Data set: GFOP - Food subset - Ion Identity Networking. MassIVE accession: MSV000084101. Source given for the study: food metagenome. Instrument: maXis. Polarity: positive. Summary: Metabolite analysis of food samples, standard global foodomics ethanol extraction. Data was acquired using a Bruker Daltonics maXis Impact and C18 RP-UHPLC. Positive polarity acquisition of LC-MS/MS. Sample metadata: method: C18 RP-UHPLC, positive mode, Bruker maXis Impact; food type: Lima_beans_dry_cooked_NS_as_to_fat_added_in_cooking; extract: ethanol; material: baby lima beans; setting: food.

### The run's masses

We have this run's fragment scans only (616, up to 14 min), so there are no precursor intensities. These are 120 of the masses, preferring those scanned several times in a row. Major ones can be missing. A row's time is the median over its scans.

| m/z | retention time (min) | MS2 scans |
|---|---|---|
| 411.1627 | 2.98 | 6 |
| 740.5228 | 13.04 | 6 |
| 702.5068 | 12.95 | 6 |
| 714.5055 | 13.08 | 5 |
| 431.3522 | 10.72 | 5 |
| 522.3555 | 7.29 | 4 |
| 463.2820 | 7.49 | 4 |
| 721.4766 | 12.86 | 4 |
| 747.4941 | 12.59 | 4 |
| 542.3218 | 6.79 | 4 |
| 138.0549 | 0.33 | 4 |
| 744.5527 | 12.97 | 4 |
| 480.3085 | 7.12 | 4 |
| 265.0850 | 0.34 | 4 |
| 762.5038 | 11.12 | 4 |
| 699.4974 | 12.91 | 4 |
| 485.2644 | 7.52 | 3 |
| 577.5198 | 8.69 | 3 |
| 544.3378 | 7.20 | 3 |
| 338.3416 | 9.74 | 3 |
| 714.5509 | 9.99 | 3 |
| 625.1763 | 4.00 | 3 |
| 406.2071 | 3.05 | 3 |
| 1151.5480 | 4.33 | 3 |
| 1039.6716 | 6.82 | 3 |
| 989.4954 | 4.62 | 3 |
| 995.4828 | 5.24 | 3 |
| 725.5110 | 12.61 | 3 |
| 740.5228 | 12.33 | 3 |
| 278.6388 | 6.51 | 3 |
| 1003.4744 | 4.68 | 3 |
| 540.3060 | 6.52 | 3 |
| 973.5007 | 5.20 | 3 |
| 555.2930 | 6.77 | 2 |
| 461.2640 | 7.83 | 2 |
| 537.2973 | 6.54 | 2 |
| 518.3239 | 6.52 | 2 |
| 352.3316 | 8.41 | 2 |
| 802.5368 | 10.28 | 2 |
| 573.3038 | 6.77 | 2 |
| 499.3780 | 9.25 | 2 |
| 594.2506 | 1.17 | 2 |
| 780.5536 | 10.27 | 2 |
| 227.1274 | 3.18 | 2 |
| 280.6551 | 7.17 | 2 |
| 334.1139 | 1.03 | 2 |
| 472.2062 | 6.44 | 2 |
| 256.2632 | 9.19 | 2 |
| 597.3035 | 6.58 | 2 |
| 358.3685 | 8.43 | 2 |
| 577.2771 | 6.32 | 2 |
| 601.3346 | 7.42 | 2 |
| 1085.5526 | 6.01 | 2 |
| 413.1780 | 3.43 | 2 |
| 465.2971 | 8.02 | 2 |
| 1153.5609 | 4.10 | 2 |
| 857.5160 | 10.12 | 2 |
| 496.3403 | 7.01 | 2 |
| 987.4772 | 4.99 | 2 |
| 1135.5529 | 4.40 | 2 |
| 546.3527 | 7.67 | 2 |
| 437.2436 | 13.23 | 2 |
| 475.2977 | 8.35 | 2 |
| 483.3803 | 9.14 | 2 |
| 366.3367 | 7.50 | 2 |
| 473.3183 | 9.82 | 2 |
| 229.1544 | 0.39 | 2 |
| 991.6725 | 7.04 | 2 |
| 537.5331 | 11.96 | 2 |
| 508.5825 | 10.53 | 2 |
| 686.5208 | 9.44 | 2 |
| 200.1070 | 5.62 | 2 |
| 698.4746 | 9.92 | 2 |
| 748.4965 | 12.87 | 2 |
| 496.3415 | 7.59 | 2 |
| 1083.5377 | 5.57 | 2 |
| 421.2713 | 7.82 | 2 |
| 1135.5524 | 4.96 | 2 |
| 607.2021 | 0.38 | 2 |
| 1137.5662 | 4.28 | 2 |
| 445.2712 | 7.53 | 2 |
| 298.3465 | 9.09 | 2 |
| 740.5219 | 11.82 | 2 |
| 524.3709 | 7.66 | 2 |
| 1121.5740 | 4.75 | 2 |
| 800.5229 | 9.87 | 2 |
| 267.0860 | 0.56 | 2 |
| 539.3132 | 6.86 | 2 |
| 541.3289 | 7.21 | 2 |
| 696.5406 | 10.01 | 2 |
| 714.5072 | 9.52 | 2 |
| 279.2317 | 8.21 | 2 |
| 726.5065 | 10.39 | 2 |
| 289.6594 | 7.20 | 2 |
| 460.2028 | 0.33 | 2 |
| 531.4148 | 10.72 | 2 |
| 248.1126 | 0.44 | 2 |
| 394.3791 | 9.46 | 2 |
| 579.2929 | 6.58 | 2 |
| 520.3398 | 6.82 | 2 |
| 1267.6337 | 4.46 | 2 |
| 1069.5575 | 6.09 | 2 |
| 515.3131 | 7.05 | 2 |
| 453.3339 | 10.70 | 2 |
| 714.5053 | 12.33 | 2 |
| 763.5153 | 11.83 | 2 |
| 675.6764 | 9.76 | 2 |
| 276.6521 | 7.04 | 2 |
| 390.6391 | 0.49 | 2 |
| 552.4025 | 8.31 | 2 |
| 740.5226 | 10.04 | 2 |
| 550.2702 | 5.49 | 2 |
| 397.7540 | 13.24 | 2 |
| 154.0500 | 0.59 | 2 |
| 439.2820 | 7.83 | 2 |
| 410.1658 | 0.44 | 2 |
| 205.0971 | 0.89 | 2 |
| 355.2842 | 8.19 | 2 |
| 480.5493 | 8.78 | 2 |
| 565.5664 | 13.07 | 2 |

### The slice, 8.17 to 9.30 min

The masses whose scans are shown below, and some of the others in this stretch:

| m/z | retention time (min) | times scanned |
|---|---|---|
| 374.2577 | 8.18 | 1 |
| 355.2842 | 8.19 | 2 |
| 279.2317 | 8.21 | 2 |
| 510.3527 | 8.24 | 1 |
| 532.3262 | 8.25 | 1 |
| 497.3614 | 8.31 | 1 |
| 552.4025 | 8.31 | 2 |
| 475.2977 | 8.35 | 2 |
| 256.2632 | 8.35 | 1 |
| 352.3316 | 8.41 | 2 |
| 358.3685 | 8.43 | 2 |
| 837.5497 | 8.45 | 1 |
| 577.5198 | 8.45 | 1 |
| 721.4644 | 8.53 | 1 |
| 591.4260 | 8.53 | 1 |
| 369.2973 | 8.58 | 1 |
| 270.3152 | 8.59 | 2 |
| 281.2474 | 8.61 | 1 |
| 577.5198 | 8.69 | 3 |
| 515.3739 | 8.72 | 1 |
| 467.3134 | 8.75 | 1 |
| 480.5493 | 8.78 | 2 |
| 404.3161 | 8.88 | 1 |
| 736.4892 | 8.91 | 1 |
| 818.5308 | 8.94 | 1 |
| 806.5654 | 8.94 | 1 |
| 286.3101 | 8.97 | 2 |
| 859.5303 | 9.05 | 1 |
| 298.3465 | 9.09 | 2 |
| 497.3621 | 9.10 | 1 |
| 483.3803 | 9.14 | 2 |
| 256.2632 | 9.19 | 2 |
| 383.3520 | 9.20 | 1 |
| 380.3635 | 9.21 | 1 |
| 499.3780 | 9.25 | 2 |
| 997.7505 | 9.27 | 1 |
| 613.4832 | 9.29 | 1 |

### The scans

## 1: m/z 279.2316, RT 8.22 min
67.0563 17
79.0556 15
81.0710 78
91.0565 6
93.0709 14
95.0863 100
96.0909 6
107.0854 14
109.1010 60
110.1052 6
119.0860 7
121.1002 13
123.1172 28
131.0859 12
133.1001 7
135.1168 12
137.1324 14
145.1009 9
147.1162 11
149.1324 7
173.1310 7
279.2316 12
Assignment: Probably FA 18:3, C18H30O2, as [M+H]+.
Peak formulas, by exact mass:
93.0709 = C7H9+
95.0863 = C7H11+
107.0854 = C8H11+
109.1010 = C8H13+
119.0860 = C9H11+
123.1172 = C9H15+
131.0859 = C10H11+
135.1168 = C10H15+
137.1324 = C10H17+
145.1009 = C11H13+
147.1162 = C11H15+
149.1324 = C11H17+
279.2316 = C18H31O2+ precursor

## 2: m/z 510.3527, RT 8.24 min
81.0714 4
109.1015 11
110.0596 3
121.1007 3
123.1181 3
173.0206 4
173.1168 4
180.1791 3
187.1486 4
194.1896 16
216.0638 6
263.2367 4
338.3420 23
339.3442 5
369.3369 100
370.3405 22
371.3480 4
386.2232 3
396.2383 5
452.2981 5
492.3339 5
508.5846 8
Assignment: A weak lead: LPE 20:0, C25H52NO7P, [M+H]+.
Peak formulas, by exact mass:
109.1015 = C8H13+
173.1168 = C9H17O3+
194.1896 = C13H24N+
216.0638 = C5H15NO6P+
338.3420 = C22H44NO+
369.3369 = C23H45O3+

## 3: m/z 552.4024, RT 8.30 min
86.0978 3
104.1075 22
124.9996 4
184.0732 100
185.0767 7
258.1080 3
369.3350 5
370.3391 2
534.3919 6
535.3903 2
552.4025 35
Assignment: lysophosphatidylcholine; LPC 20:0; C28H58NO7P; [M+H]+.
Peak formulas, by exact mass:
104.1075 = C5H14NO+
184.0732 = C5H15NO4P+
534.3919 = C28H57NO6P+
552.4025 = C28H59NO7P+ precursor

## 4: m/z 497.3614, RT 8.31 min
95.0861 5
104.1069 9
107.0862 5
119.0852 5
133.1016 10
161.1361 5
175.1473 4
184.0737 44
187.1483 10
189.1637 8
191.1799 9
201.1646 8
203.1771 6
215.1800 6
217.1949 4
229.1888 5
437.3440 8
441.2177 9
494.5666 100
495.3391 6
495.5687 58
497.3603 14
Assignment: Fragments with one fitting formula: 133.1016 C10H13+, 119.0852 C9H11+, 104.1069 C5H14NO+.

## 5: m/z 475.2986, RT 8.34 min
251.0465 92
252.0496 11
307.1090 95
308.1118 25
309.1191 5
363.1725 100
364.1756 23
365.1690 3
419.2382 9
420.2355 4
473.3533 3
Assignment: C28H44O4P+; most likely C28H43O4P as [M+H]+. No structure assigned.
Peak formulas, by exact mass:
251.0465 = C12H12O4P+
307.1090 = C16H20O4P+
363.1725 = C20H28O4P+

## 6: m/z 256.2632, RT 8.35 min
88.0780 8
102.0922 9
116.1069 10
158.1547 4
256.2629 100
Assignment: C16H34NO+; most likely C16H33NO as [M+H]+. No structure assigned.
Candidates for C16H33NO [M+H]+, with the chance of each:
N-heptylnonanamide, CCCCCCCCC(=O)NCCCCCCC 0.36
N-heptyl-7-methyloctanamide, CCCCCCCNC(=O)CCCCCC(C)C 0.07
Palmitamide, CCCCCCCCCCCCCCCC(N)=O 0.07
N-tetradecylacetamide, CCCCCCCCCCCCCCNC(C)=O 0.05
N-dodecylbutanamide, CCCCCCCCCCCCNC(=O)CCC 0.05
none of these 0.40
Peak formulas, by exact mass:
102.0922 = C5H12NO+
116.1069 = C6H14NO+
158.1547 = C9H20NO+
256.2629 = C16H34NO+ precursor

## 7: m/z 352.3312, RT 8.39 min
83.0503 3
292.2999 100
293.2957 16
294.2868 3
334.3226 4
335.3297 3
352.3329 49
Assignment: Composition C21H42N3O+; not identified further.
Peak formulas, by exact mass:
292.2999 = C20H38N+
293.2957 = C19H37N2+
352.3329 = C21H42N3O+ precursor

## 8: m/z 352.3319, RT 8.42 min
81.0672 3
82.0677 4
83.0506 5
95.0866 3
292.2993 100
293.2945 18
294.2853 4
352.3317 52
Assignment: Composition C21H42N3O+; not identified further.
Peak formulas, by exact mass:
292.2993 = C20H38N+
293.2945 = C19H37N2+
352.3317 = C21H42N3O+ precursor

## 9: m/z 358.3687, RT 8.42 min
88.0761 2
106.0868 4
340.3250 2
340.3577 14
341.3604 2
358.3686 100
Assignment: Composition C22H48NO2+; not identified further.
Peak formulas, by exact mass:
88.0761 = C4H10NO+
106.0868 = C4H12NO2+
340.3577 = C22H46NO+
358.3686 = C22H48NO2+ precursor

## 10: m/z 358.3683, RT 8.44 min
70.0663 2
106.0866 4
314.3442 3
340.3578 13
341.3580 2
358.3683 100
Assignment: Composition C22H48NO2+; not identified further.
Peak formulas, by exact mass:
340.3578 = C22H46NO+
358.3683 = C22H48NO2+ precursor

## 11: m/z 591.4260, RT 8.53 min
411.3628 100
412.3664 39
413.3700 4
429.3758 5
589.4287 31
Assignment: C35H59O7+; most likely C35H58O7 as [M+H]+. No structure assigned.
Candidates for C35H58O7 [M+H]+, with the chance of each:
CCC(CCC(C)C1CCC2C3C(=O)C=C4CC(OC5OC(CO)C(O)C(O)C5O)CCC4(C)C3CCC12C)C(C)C 0.47
none of these 0.53
Peak formulas, by exact mass:
411.3628 = C29H47O+

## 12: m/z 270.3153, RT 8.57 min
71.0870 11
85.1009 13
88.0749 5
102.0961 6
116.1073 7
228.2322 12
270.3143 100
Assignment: Composition C18H40N+; not identified further.

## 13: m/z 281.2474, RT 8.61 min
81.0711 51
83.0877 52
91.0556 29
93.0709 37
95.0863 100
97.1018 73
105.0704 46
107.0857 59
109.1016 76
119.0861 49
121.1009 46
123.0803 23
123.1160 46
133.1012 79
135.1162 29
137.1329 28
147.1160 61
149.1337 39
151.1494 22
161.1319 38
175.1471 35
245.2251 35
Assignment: Composition C18H33O2+; not identified further. Class: Fatty Acyls.
Peak formulas, by exact mass:
93.0709 = C7H9+
95.0863 = C7H11+
97.1018 = C7H13+
105.0704 = C8H9+
107.0857 = C8H11+
109.1016 = C8H13+
119.0861 = C9H11+
121.1009 = C9H13+
123.0803 = C8H11O+
123.1160 = C9H15+
133.1012 = C10H13+
135.1162 = C10H15+
137.1329 = C10H17+
147.1160 = C11H15+

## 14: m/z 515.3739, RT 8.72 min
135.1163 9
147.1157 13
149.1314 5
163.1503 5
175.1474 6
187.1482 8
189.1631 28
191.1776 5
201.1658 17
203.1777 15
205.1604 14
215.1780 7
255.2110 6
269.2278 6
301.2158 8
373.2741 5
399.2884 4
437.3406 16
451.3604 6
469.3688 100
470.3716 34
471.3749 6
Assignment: C32H51O5+; most likely C32H50O5 as [M+H]+. No structure assigned.
Peak formulas, by exact mass:
135.1163 = C10H15+
175.1474 = C13H19+
187.1482 = C14H19+
189.1631 = C14H21+
255.2110 = C19H27+
301.2158 = C20H29O2+
373.2741 = C24H37O3+
399.2884 = C26H39O3+
437.3406 = C30H45O2+
469.3688 = C31H49O3+

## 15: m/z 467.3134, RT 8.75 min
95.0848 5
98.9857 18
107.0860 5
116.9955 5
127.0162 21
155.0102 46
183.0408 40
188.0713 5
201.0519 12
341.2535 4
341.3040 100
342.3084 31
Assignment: C23H48O7P+; most likely C23H47O7P as [M+H]+. No structure assigned. Class: Glycerophospholipids.
Candidates for C23H47O7P [M+H]+, with the chance of each:
CCCCCCCCCCCCCCCCCC(=O)OCC(O)COP(=O)(O)OCC (in silico) 0.20
none of these 0.80
Peak formulas, by exact mass:
95.0848 = C7H11+
107.0860 = C8H11+
127.0162 = C2H8O4P+
155.0102 = C3H8O5P+
201.0519 = C5H14O6P+
341.3040 = C21H41O3+

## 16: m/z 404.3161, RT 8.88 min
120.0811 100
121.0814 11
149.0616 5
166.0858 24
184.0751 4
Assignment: [M+H]+ of C25H41NO3; probably Phe-C16:0, CCCCCCCCCCCCCCCC(=O)NC(Cc1ccccc1)C(=O)O or a near isomer.
Peak formulas, by exact mass:
120.0811 = C8H10N+
166.0858 = C9H12NO2+
184.0751 = C12H10NO+

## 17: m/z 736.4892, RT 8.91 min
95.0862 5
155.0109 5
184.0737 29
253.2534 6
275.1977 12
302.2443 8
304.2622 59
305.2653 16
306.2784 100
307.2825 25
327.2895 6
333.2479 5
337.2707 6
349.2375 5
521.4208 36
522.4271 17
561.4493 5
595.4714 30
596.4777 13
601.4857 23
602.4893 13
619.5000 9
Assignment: Formula only (level 4): ion C41H71NO8P+; adduct uncertain.
Peak formulas, by exact mass:
95.0862 = C7H11+
155.0109 = C3H8O5P+
184.0737 = C5H15NO4P+
253.2534 = C17H33O+
306.2784 = C20H36NO+
327.2895 = C20H39O3+
349.2375 = C21H33O4+
521.4208 = C32H57O5+

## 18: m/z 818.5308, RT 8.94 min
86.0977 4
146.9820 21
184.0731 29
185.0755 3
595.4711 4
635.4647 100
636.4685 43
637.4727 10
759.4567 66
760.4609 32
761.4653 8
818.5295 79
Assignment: C44H78NNaO9P+; most likely C44H78NO9P as [M+Na]+. No structure assigned.
Peak formulas, by exact mass:
146.9820 = C2H5NaO4P+
759.4567 = C41H69NaO9P+
818.5295 = C44H78NNaO9P+ precursor

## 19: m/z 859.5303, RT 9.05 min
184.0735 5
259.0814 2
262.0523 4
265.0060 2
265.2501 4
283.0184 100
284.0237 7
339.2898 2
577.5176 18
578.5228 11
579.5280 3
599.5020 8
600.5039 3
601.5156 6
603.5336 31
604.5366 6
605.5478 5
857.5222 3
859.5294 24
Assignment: C43H81NaO13P+; most likely C43H81O13P as [M+Na]+. No structure assigned. Class: Glycerophospholipids.
Peak formulas, by exact mass:
283.0184 = C6H13NaO9P+
601.5156 = C37H70NaO4+
605.5478 = C37H74NaO4+
859.5294 = C43H81NaO13P+ precursor

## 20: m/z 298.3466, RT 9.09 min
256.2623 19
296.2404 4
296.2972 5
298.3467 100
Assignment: Ion formula probably C20H44N+.

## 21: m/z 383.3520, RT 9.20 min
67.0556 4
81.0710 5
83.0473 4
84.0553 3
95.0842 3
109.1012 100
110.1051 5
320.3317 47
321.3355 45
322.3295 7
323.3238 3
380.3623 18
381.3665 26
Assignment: Ion formula probably C24H47O3+.

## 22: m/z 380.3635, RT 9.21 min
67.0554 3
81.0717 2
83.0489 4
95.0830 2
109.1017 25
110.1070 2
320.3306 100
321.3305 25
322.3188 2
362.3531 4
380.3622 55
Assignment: Ion C23H46N3O+; neutral C23H45N3O, RDBE 3; structure open.
Peak formulas, by exact mass:
83.0489 = C5H7O+
109.1017 = C8H13+
320.3306 = C22H42N+
380.3622 = C23H46N3O+ precursor

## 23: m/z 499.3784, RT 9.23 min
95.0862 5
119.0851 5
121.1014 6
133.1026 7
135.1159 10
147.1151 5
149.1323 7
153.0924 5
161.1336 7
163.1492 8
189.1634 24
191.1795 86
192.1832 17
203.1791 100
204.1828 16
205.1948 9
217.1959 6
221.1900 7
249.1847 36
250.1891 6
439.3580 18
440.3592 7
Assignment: Composition C32H51O4+; not identified further.
Peak formulas, by exact mass:
95.0862 = C7H11+
119.0851 = C9H11+
121.1014 = C9H13+
149.1323 = C11H17+
161.1336 = C12H17+
163.1492 = C12H19+
189.1634 = C14H21+
191.1795 = C14H23+
203.1791 = C15H23+
205.1948 = C15H25+
217.1959 = C16H25+
221.1900 = C15H25O+
249.1847 = C16H25O2+
439.3580 = C30H47O2+

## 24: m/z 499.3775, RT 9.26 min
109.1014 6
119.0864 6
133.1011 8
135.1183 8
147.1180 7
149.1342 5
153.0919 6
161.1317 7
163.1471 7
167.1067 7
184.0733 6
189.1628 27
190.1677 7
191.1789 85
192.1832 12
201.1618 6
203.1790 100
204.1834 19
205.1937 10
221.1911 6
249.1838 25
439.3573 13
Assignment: Composition C32H51O4+; not identified further. Class: Prenol lipids.
Peak formulas, by exact mass:
109.1014 = C8H13+
119.0864 = C9H11+
133.1011 = C10H13+
153.0919 = C9H13O2+
161.1317 = C12H17+
167.1067 = C10H15O2+
191.1789 = C14H23+
203.1790 = C15H23+
221.1911 = C15H25O+
439.3573 = C30H47O2+

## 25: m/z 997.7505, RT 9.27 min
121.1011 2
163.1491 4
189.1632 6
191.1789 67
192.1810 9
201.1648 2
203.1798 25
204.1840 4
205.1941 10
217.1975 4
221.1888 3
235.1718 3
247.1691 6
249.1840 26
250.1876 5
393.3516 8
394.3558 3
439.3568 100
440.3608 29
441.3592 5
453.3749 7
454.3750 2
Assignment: C64H101O8+; most likely C32H50O4 as [2M+H]+. No structure assigned. This ion alone may not settle the call.
Peak formulas, by exact mass:
189.1632 = C14H21+
191.1789 = C14H23+
203.1798 = C15H23+
247.1691 = C16H23O2+
393.3516 = C29H45+
439.3568 = C30H47O2+
453.3749 = C31H49O2+

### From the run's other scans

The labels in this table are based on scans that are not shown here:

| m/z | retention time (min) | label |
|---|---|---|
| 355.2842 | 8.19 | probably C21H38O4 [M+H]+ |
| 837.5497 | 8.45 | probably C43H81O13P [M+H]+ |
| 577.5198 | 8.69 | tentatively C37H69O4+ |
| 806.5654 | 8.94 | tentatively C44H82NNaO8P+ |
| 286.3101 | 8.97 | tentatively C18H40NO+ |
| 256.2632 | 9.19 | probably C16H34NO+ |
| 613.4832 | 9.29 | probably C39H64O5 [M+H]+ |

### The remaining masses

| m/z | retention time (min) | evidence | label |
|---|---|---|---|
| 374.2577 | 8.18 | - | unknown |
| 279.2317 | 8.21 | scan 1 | likely FA 18:3, C18H30O2 [M+H]+ |
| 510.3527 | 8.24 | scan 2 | tentatively LPE 20:0, C25H52NO7P [M+H]+ |
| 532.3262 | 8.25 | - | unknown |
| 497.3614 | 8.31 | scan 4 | unknown |
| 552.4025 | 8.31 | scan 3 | LPC 20:0, C28H58NO7P [M+H]+ |
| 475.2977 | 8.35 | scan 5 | probably C28H43O4P [M+H]+ |
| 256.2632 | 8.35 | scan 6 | probably C16H33NO [M+H]+ |
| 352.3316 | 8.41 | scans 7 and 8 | C21H42N3O+ |
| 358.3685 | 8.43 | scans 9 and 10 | C22H48NO2+ |
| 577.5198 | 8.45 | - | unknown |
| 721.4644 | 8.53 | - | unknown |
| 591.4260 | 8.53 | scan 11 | probably C35H58O7 [M+H]+ |
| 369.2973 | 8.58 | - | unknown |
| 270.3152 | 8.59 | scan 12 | probably C18H40N+ |
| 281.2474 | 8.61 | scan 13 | C18H33O2+ |
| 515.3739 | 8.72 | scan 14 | probably C32H50O5 [M+H]+ |
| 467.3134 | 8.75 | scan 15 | probably C23H47O7P [M+H]+ |
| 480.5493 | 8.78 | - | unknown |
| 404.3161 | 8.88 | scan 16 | likely Phe-C16:0 or an isomer, C25H41NO3 [M+H]+ |
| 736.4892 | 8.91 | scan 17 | C41H71NO8P+ |
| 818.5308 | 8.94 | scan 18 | probably C44H78NO9P [M+Na]+ |
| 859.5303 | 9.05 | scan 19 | probably C43H81O13P [M+Na]+ |
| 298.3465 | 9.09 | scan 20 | tentatively C20H44N+ |
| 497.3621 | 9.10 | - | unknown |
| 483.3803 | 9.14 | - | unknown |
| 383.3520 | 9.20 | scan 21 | tentatively C24H47O3+ |
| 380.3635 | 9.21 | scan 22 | C23H46N3O+ |
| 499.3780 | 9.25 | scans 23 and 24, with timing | probably [M+H]+ of the molecule that gives 997.7505 (C32H50O4) |
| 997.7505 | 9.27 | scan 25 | probably C32H50O4 [2M+H]+ |

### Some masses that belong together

- At 9.27 min, 2 masses probably come from one molecule, C32H50O4: 997.7505 [2M+H]+ and 499.3780 [M+H]+.